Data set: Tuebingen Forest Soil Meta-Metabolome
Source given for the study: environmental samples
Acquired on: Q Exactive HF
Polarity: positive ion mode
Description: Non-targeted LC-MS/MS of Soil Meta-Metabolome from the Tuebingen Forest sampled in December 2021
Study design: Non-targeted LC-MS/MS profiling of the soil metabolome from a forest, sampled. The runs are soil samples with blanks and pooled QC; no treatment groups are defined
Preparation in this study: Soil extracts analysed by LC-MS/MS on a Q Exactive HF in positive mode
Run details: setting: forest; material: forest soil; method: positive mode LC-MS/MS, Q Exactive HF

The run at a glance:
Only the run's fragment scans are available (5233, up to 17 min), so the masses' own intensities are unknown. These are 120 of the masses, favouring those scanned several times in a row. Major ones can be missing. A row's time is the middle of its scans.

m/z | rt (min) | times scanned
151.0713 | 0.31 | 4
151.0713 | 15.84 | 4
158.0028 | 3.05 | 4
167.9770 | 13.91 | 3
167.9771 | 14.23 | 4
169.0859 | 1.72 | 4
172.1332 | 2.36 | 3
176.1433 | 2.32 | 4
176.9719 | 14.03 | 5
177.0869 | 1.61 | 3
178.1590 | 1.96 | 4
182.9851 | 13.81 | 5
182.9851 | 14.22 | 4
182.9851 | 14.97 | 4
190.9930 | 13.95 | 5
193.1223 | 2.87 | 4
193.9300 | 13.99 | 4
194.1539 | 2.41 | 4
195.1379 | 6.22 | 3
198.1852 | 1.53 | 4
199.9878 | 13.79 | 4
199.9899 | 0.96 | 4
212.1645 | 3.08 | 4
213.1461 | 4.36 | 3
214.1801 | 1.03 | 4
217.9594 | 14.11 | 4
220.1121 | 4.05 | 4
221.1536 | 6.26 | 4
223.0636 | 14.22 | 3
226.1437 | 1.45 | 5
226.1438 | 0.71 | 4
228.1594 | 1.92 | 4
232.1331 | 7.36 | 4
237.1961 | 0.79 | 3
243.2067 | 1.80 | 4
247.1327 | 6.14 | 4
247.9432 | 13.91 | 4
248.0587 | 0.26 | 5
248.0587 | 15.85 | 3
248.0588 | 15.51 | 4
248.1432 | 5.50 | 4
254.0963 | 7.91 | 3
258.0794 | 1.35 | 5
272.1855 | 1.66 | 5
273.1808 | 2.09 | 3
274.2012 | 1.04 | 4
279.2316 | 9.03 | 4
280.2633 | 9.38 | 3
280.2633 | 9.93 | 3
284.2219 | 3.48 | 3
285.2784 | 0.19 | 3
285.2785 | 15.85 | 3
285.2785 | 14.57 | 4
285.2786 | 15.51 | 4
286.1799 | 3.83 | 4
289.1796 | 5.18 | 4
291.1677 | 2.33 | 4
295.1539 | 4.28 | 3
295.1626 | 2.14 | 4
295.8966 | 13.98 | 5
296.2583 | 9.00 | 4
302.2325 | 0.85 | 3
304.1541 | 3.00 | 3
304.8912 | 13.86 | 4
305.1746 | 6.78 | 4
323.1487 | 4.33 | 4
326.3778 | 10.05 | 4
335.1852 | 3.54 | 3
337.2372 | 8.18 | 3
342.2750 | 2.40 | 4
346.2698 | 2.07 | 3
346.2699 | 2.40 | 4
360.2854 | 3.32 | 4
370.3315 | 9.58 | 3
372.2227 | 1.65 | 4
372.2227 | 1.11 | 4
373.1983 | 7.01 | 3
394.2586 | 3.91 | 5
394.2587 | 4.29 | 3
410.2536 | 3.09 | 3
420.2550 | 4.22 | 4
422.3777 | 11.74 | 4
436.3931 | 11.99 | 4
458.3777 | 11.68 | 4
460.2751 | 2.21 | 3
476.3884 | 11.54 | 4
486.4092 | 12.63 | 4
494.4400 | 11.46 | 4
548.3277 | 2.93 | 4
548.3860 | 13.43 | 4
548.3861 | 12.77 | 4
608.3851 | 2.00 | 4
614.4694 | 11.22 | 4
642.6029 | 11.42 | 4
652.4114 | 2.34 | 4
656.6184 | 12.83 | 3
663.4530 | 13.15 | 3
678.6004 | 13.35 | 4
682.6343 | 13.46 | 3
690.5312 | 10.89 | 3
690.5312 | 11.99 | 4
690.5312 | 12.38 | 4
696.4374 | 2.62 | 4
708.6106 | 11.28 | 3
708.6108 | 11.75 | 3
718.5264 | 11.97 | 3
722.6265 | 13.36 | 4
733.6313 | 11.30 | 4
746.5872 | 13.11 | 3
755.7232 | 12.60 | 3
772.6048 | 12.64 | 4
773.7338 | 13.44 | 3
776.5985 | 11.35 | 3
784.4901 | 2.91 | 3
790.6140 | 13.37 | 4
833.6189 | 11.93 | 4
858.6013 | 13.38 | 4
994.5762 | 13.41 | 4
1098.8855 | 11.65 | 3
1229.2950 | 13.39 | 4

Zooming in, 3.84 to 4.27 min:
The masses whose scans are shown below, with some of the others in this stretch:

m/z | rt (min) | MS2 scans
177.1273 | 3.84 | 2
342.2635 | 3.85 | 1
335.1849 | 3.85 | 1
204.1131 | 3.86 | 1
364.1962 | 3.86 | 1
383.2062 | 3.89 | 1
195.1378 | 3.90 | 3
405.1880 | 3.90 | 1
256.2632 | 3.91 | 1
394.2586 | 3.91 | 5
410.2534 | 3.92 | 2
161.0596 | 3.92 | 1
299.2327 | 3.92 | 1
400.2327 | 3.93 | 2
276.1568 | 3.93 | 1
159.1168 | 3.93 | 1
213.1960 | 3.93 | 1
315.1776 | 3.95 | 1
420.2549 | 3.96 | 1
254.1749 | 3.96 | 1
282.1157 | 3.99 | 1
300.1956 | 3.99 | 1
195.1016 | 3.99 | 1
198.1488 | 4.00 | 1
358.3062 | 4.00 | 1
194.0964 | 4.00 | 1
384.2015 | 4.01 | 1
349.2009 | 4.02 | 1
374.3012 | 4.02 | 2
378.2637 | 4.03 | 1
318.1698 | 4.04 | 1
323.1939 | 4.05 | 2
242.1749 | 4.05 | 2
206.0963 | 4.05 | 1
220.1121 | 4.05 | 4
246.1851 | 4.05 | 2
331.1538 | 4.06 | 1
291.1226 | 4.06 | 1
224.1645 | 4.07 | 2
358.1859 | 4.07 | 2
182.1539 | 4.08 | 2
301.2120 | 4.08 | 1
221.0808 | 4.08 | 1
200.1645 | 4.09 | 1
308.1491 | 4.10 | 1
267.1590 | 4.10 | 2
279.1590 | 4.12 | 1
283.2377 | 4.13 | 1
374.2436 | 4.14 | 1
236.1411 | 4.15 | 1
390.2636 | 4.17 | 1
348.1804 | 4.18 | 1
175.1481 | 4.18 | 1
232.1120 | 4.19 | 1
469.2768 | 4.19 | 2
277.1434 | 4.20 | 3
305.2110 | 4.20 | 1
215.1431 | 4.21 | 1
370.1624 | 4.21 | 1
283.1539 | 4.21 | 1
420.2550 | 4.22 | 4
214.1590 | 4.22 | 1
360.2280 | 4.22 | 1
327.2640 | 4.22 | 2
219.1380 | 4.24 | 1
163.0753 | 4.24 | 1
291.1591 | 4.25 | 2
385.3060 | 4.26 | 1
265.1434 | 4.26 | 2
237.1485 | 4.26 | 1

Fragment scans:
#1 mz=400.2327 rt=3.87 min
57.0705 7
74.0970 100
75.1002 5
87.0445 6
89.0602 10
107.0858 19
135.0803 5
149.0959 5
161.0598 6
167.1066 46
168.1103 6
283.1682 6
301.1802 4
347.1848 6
Composition C20H34NO7+; not identified further. Estimated probability 0.92.
Peak formulas, by exact mass: 57.0705 = C4H9+; 87.0445 = C4H7O2+; 89.0602 = C4H9O2+; 107.0858 = C8H11+; 135.0803 = C9H11O+; 149.0959 = C10H13O+; 161.0598 = C10H9O2+; 167.1066 = C10H15O2+; 301.1802 = C19H25O3+; 347.1848 = C20H27O5+ (loss of 2 H2O + NH3)

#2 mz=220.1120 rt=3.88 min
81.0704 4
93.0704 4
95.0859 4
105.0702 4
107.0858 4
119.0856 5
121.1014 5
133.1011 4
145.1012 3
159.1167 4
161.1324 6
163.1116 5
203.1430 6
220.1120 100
Tentative composition C16H14N+.

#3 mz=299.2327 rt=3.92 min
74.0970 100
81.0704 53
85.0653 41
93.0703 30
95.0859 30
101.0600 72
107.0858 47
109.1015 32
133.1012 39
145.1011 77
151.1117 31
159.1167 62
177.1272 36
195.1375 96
By mass alone: 151.1117 C10H15O+, 109.1015 C8H13+, 107.0858 C8H11+, 101.0600 C5H9O2+, 95.0859 C7H11+, 93.0703 C7H9+, 85.0653 C5H9O+, 81.0704 C6H9+, 74.0970 C4H12N+.

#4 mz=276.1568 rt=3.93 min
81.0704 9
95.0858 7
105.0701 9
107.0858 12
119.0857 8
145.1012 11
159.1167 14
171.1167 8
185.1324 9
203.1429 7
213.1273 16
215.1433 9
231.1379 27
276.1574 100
Composition C14H23NNaO3+; not identified further. Another ion of the same compound would help confirm this. Estimated probability 0.97.
Peak formulas, by exact mass: 81.0704 = C6H9+; 95.0858 = C7H11+; 105.0701 = C8H9+; 107.0858 = C8H11+; 119.0857 = C9H11+; 171.1167 = C13H15+; 185.1324 = C14H17+; 203.1429 = C14H19O+; 276.1574 = precursor

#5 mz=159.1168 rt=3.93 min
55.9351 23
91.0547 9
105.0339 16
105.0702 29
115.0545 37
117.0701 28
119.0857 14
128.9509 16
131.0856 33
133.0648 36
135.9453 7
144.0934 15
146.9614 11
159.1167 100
Composition C12H15+; not identified further. Estimated probability 0.94.
Peak formulas, by exact mass: 91.0547 = C7H7+ (loss of C5H8); 105.0702 = C8H9+ (loss of C4H6); 115.0545 = C9H7+ (loss of C3H8); 117.0701 = C9H9+ (loss of C3H6); 119.0857 = C9H11+ (loss of C3H4); 144.0934 = C11H12+•

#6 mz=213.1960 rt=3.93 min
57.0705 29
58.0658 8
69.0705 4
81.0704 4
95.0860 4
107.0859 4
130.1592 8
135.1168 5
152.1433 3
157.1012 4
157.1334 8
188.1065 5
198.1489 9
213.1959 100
Likely formula C12H24N2O ([M+H]+, ion C12H25N2O+). Estimated probability 0.94.
Peak formulas, by exact mass: 57.0705 = C4H9+; 58.0658 = C3H8N+; 69.0705 = C5H9+; 81.0704 = C6H9+; 95.0860 = C7H11+; 107.0859 = C8H11+; 130.1592 = C8H20N+ (loss of C4H5NO); 135.1168 = C10H15+; 152.1433 = C10H18N+ (loss of C2H7NO); 157.1334 = C8H17N2O+ (loss of C4H8); 213.1959 = precursor

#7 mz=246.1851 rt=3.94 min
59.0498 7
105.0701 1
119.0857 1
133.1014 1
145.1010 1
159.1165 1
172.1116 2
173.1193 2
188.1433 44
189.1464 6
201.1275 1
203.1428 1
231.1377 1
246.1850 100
Composition C16H24NO+; not identified further. Estimated probability 0.99.
Peak formulas, by exact mass: 59.0498 = C3H7O+; 188.1433 = C13H18N+ (loss of C3H6O); 246.1850 = precursor

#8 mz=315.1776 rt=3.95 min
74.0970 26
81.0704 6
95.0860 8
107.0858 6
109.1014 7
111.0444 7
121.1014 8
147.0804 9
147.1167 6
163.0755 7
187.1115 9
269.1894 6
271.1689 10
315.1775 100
By mass alone: 111.0444 C6H7O2+, 109.1014 C8H13+, 107.0858 C8H11+, 95.0860 C7H11+, 81.0704 C6H9+, 74.0970 C4H12N+.

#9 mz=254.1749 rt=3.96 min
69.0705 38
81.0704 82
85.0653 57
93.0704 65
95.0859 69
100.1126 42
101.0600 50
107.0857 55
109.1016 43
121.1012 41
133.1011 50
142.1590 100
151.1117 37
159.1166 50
Composition C14H24NO3+; not identified further. Estimated probability 0.99.
Peak formulas, by exact mass: 69.0705 = C5H9+; 81.0704 = C6H9+; 85.0653 = C5H9O+; 93.0704 = C7H9+; 95.0859 = C7H11+; 101.0600 = C5H9O2+; 107.0857 = C8H11+; 109.1016 = C8H13+; 151.1117 = C10H15O+

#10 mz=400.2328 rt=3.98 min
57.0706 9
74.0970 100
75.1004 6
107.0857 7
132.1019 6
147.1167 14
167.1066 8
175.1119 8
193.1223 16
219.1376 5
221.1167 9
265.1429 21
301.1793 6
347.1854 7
Composition C20H34NO7+; not identified further. Estimated probability 0.94.
Peak formulas, by exact mass: 57.0706 = C4H9+; 107.0857 = C8H11+; 167.1066 = C10H15O2+; 175.1119 = C12H15O+; 193.1223 = C12H17O2+; 219.1376 = C14H19O2+; 221.1167 = C13H17O3+; 265.1429 = C15H21O4+; 301.1793 = C19H25O3+; 347.1854 = C20H27O5+ (loss of 2 H2O + NH3)

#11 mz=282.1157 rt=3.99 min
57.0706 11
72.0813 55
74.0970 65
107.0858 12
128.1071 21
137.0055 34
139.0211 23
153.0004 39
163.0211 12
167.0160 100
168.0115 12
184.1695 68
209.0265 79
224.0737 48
Likely formula C14H19NO3S ([M+H]+, ion C14H20NO3S+). Estimated probability 0.91.
Peak formulas, by exact mass: 57.0706 = C4H9+; 72.0813 = C4H10N+; 74.0970 = C4H12N+; 107.0858 = C8H11+; 128.1071 = C7H14NO+; 137.0055 = C7H5OS+; 139.0211 = C7H7OS+; 153.0004 = C7H5O2S+; 163.0211 = C9H7OS+; 167.0160 = C8H7O2S+; 168.0115 = C7H6NO2S+; 209.0265 = C10H9O3S+ (loss of C4H11N); 224.0737 = C11H14NO2S+ (loss of C3H6O)

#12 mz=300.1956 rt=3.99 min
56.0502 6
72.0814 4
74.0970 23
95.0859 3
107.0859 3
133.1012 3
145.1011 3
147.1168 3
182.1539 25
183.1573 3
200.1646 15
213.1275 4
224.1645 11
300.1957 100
Composition C19H26NO2+; not identified further. Estimated probability 0.92.
Peak formulas, by exact mass: 56.0502 = C3H6N+; 72.0814 = C4H10N+; 74.0970 = C4H12N+; 95.0859 = C7H11+; 107.0859 = C8H11+; 182.1539 = C11H20NO+; 200.1646 = C11H22NO2+; 213.1275 = C15H17O+ (loss of C4H9NO); 224.1645 = C13H22NO2+ (loss of C6H4); 300.1957 = precursor

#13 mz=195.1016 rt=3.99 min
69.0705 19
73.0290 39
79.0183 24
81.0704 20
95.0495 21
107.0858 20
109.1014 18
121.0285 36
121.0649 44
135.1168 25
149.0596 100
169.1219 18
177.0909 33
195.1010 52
Composition C11H15O3+; not identified further. Estimated probability 0.99.
Peak formulas, by exact mass: 69.0705 = C5H9+; 73.0290 = C3H5O2+; 79.0183 = C5H3O+; 81.0704 = C6H9+; 95.0495 = C6H7O+; 107.0858 = C8H11+ (loss of C3H4O3); 109.1014 = C8H13+ (loss of C3H2O3); 121.0285 = C7H5O2+ (loss of C4H10O); 121.0649 = C8H9O+ (loss of C3H6O2); 149.0596 = C9H9O2+ (loss of C2H6O); 177.0909 = C11H13O2+ (loss of H2O); 195.1010 = precursor

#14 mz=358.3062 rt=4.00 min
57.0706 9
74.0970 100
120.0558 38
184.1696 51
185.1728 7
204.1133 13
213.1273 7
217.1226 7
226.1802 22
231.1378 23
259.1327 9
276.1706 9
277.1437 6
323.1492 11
Tentative composition C19H40N3O3+. Estimated probability 0.59.
Peak formulas, by exact mass: 57.0706 = C4H9+; 74.0970 = C4H12N+; 120.0558 = C6H6N3+; 184.1696 = C11H22NO+; 226.1802 = C13H24NO2+

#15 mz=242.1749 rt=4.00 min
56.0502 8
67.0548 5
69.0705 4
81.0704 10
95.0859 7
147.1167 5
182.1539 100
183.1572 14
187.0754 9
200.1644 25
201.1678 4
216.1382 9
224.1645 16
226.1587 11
Composition C13H24NO3+; not identified further. Estimated probability 1.00.
Peak formulas, by exact mass: 56.0502 = C3H6N+; 67.0548 = C5H7+; 69.0705 = C5H9+; 81.0704 = C6H9+; 95.0859 = C7H11+; 182.1539 = C11H20NO+ (loss of C2H4O2); 200.1644 = C11H22NO2+ (loss of C2H2O); 224.1645 = C13H22NO2+ (loss of H2O)

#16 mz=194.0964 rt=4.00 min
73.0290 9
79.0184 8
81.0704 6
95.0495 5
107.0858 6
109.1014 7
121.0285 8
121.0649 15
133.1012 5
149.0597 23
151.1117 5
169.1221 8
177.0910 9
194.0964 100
No annotation.

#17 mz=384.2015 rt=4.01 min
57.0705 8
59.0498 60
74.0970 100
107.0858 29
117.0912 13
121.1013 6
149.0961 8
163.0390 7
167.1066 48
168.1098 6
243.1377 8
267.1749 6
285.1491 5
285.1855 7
Tentative composition C19H30NO7+. Estimated probability 0.84.
Peak formulas, by exact mass: 57.0705 = C4H9+; 59.0498 = C3H7O+; 74.0970 = C4H12N+; 107.0858 = C8H11+; 117.0912 = C6H13O2+; 149.0961 = C10H13O+; 163.0390 = C9H7O3+; 167.1066 = C10H15O2+; 243.1377 = C16H19O2+; 285.1491 = C18H21O3+

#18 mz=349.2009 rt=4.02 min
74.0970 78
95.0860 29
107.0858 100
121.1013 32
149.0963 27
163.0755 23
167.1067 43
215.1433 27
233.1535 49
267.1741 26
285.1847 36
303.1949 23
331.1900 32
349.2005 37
Composition C20H29O5+; not identified further. Estimated probability 1.00.
Peak formulas, by exact mass: 95.0860 = C7H11+; 107.0858 = C8H11+; 149.0963 = C10H13O+; 163.0755 = C10H11O2+; 167.1067 = C10H15O2+; 215.1433 = C15H19O+; 233.1535 = C15H21O2+; 267.1741 = C19H23O+; 285.1847 = C19H25O2+ (loss of CH2O2 + H2O); 331.1900 = C20H27O4+ (loss of H2O); 349.2005 = precursor

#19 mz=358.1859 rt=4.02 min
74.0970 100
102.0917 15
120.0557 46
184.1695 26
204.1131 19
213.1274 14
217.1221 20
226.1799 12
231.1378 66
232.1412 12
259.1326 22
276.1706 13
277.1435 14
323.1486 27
Composition C17H28NO7+; not identified further. Estimated probability 0.98.
Peak formulas, by exact mass: 184.1695 = C11H22NO+; 213.1274 = C15H17O+; 217.1221 = C14H17O2+; 226.1799 = C13H24NO2+; 231.1378 = C15H19O2+; 259.1326 = C16H19O3+; 277.1435 = C16H21O4+; 323.1486 = C17H23O6+ (loss of H2O + NH3)

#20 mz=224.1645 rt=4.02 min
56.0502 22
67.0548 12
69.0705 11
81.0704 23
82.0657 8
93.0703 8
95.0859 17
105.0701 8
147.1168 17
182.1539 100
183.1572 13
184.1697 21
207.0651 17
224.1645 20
Composition C13H22NO2+; not identified further. Estimated probability 1.00.
Peak formulas, by exact mass: 56.0502 = C3H6N+; 67.0548 = C5H7+; 69.0705 = C5H9+; 81.0704 = C6H9+; 82.0657 = C5H8N+; 93.0703 = C7H9+; 95.0859 = C7H11+; 105.0701 = C8H9+; 182.1539 = C11H20NO+ (loss of C2H2O); 224.1645 = precursor

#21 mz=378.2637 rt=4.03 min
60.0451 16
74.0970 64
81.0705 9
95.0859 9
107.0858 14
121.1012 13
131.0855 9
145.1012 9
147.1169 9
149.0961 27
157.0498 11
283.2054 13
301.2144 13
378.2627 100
Composition C22H36NO4+; not identified further. Estimated probability 1.00.
Peak formulas, by exact mass: 60.0451 = C2H6NO+; 74.0970 = C4H12N+; 81.0705 = C6H9+; 95.0859 = C7H11+; 107.0858 = C8H11+; 149.0961 = C10H13O+; 157.0498 = C7H9O4+; 283.2054 = C20H27O+; 378.2627 = precursor

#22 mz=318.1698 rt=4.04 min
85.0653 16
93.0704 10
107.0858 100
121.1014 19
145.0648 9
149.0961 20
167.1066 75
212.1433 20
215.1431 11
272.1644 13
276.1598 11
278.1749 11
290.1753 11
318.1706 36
Composition C18H24NO4+; not identified further. Estimated probability 0.98.
Peak formulas, by exact mass: 85.0653 = C5H9O+; 93.0704 = C7H9+; 107.0858 = C8H11+; 145.0648 = C10H9O+; 149.0961 = C10H13O+; 167.1066 = C10H15O2+; 212.1433 = C15H18N+; 215.1431 = C15H19O+; 272.1644 = C17H22NO2+ (loss of CH2O2); 276.1598 = C16H22NO3+ (loss of C2H2O); 290.1753 = C17H24NO3+ (loss of CO); 318.1706 = precursor

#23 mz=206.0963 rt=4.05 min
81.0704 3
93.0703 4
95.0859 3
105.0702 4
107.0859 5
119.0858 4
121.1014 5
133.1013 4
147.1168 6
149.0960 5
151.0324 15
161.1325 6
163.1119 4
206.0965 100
By mass alone: 95.0859 C7H11+, 81.0704 C6H9+.

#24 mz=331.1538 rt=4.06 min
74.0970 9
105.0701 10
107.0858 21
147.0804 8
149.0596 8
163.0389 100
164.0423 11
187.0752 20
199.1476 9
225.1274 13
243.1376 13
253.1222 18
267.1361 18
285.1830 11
Composition C19H23O5+; not identified further. Estimated probability 1.00.
Peak formulas, by exact mass: 105.0701 = C8H9+; 107.0858 = C8H11+; 147.0804 = C10H11O+; 149.0596 = C9H9O2+; 163.0389 = C9H7O3+; 187.0752 = C12H11O2+; 199.1476 = C15H19+; 225.1274 = C16H17O+; 243.1376 = C16H19O2+ (loss of C3H4O3); 253.1222 = C17H17O2+ (loss of C2H6O3)

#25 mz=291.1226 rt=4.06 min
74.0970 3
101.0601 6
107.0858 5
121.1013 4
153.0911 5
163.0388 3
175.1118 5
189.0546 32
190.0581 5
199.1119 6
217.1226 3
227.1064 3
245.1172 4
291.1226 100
Composition C16H19O5+; not identified further. Estimated probability 0.99.
Peak formulas, by exact mass: 101.0601 = C5H9O2+; 107.0858 = C8H11+; 153.0911 = C9H13O2+; 163.0388 = C9H7O3+; 175.1118 = C12H15O+; 189.0546 = C11H9O3+; 199.1119 = C14H15O+ (loss of C2H4O4); 217.1226 = C14H17O2+ (loss of C2H2O3); 227.1064 = C15H15O2+ (loss of CH2O2 + H2O); 245.1172 = C15H17O3+ (loss of CH2O2); 291.1226 = precursor

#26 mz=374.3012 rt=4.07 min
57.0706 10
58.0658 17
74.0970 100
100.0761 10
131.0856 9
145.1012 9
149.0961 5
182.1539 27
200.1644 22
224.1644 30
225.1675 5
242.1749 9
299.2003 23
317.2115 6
Formula candidates: C19H40N3O4+ 0.10. By mass alone: 149.0961 C10H13O+, 100.0761 C5H10NO+, 74.0970 C4H12N+.

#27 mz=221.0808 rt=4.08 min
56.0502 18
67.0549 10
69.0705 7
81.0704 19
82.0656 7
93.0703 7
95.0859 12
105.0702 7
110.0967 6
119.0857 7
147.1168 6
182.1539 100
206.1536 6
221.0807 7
Tentative composition C12H13O4+. Much of the strong signal is not assigned to this ion.

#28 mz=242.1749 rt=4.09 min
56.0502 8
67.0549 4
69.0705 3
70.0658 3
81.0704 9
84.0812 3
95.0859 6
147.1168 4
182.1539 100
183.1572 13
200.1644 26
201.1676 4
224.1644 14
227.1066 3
Composition C13H24NO3+; not identified further. Estimated probability 1.00.
Peak formulas, by exact mass: 56.0502 = C3H6N+; 67.0549 = C5H7+; 81.0704 = C6H9+; 95.0859 = C7H11+; 182.1539 = C11H20NO+ (loss of C2H4O2); 200.1644 = C11H22NO2+ (loss of C2H2O); 224.1644 = C13H22NO2+ (loss of H2O)

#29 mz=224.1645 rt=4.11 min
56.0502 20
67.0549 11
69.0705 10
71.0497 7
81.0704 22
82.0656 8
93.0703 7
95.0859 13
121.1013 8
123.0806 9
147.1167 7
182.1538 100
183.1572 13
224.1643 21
Composition C13H22NO2+; not identified further. Estimated probability 1.00.
Peak formulas, by exact mass: 56.0502 = C3H6N+; 67.0549 = C5H7+; 69.0705 = C5H9+; 71.0497 = C4H7O+; 81.0704 = C6H9+; 82.0656 = C5H8N+; 93.0703 = C7H9+; 95.0859 = C7H11+; 123.0806 = C8H11O+; 182.1538 = C11H20NO+ (loss of C2H2O); 224.1643 = precursor

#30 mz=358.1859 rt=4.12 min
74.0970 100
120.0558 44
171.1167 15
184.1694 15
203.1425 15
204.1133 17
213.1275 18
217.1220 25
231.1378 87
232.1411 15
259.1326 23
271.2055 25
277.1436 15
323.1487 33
Composition C17H28NO7+; not identified further. Estimated probability 0.98.
Peak formulas, by exact mass: 171.1167 = C13H15+; 184.1694 = C11H22NO+; 203.1425 = C14H19O+; 213.1275 = C15H17O+; 217.1220 = C14H17O2+; 231.1378 = C15H19O2+; 259.1326 = C16H19O3+; 277.1436 = C16H21O4+; 323.1487 = C17H23O6+ (loss of H2O + NH3)

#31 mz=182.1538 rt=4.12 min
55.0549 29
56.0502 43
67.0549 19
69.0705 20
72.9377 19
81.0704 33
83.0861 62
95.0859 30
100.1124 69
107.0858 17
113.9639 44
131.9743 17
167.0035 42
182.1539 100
Tentative composition C11H20NO+. Estimated probability 0.88.
Peak formulas, by exact mass: 55.0549 = C4H7+; 56.0502 = C3H6N+; 67.0549 = C5H7+; 69.0705 = C5H9+; 81.0704 = C6H9+; 83.0861 = C6H11+ (loss of C5H9NO); 95.0859 = C7H11+ (loss of C4H9NO); 100.1124 = C6H14N+ (loss of C5H6O); 107.0858 = C8H11+ (loss of C3H9NO); 182.1539 = precursor

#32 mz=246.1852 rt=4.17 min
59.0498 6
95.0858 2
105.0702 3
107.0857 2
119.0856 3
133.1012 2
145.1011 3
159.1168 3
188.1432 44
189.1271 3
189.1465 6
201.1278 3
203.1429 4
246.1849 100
Composition C16H24NO+; not identified further. Estimated probability 0.99.
Peak formulas, by exact mass: 59.0498 = C3H7O+; 95.0858 = C7H11+; 105.0702 = C8H9+; 107.0857 = C8H11+; 119.0856 = C9H11+; 188.1432 = C13H18N+ (loss of C3H6O); 189.1271 = C13H17O+ (loss of C3H7N); 201.1278 = C14H17O+ (loss of C2H7N); 203.1429 = C14H19O+ (loss of C2H5N); 246.1849 = precursor

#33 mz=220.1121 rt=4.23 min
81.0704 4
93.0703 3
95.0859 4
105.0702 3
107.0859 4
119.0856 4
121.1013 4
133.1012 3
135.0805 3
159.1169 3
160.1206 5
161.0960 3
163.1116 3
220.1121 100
Tentative composition C16H14N+.

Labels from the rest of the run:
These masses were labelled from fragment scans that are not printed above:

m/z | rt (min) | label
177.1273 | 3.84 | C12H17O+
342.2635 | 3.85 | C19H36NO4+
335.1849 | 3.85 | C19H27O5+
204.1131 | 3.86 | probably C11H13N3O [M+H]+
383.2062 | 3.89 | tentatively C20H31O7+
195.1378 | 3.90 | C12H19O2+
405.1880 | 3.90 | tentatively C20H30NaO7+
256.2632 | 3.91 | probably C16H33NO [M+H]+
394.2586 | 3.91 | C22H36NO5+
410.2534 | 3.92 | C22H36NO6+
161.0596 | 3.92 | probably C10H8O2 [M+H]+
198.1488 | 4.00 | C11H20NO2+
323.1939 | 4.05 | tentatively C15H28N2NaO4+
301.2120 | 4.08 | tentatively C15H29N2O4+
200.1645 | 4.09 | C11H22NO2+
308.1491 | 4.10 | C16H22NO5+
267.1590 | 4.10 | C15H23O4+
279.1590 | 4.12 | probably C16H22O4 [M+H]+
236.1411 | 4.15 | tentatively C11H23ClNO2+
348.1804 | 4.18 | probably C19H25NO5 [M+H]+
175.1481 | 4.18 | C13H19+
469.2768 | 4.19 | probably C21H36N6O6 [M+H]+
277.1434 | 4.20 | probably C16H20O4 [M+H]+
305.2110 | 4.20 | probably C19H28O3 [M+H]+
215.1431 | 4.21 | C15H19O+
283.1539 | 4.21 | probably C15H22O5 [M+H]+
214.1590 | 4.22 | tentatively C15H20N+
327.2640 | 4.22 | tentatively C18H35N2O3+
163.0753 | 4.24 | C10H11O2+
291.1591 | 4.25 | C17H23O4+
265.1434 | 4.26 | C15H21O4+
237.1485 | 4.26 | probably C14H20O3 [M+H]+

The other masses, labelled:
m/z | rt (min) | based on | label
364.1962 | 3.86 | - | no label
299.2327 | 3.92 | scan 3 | no label
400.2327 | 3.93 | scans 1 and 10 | C20H34NO7+
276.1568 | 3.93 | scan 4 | probably C14H23NNaO3+
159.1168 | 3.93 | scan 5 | C12H15+
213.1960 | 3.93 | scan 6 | probably C12H24N2O [M+H]+
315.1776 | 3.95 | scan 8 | no label
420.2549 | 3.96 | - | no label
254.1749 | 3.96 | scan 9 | C14H24NO3+
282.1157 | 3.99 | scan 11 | probably C14H19NO3S [M+H]+
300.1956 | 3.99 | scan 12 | C19H26NO2+
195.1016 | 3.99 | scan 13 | C11H15O3+
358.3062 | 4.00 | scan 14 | tentatively C19H40N3O3+
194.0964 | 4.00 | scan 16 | no label
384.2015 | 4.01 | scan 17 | tentatively C19H30NO7+
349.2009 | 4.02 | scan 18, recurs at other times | C20H29O5+ (perhaps background, or a peak's tail)
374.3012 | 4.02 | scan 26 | no label
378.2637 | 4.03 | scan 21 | C22H36NO4+
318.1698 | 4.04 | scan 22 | C18H24NO4+
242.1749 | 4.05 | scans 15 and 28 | C13H24NO3+
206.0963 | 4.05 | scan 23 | no label
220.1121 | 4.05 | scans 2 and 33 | tentatively C16H14N+
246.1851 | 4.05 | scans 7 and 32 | C16H24NO+
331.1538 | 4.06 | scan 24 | C19H23O5+
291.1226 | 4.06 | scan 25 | C16H19O5+
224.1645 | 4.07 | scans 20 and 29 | C13H22NO2+
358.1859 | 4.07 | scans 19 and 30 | C17H28NO7+
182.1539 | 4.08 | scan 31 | tentatively C11H20NO+
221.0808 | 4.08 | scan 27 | tentatively C12H13O4+ (the spectrum may be mixed)
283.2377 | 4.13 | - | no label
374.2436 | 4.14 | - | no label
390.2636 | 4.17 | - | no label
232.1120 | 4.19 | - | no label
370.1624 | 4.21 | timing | probably [M+Na]+ of the molecule that gives 348.1804 (C19H25NO5)
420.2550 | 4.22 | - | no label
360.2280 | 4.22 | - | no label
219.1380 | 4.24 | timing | probably [M+H-H2O]+ of the molecule that gives 237.1485 (C14H20O3)
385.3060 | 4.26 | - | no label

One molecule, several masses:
- At 4.18 min, 2 masses probably come from one molecule, C19H25NO5: 348.1804 [M+H]+ and 370.1624 [M+Na]+.
- At 4.26 min, 2 masses probably come from one molecule, C14H20O3: 237.1485 [M+H]+ and 219.1380 [M+H-H2O]+.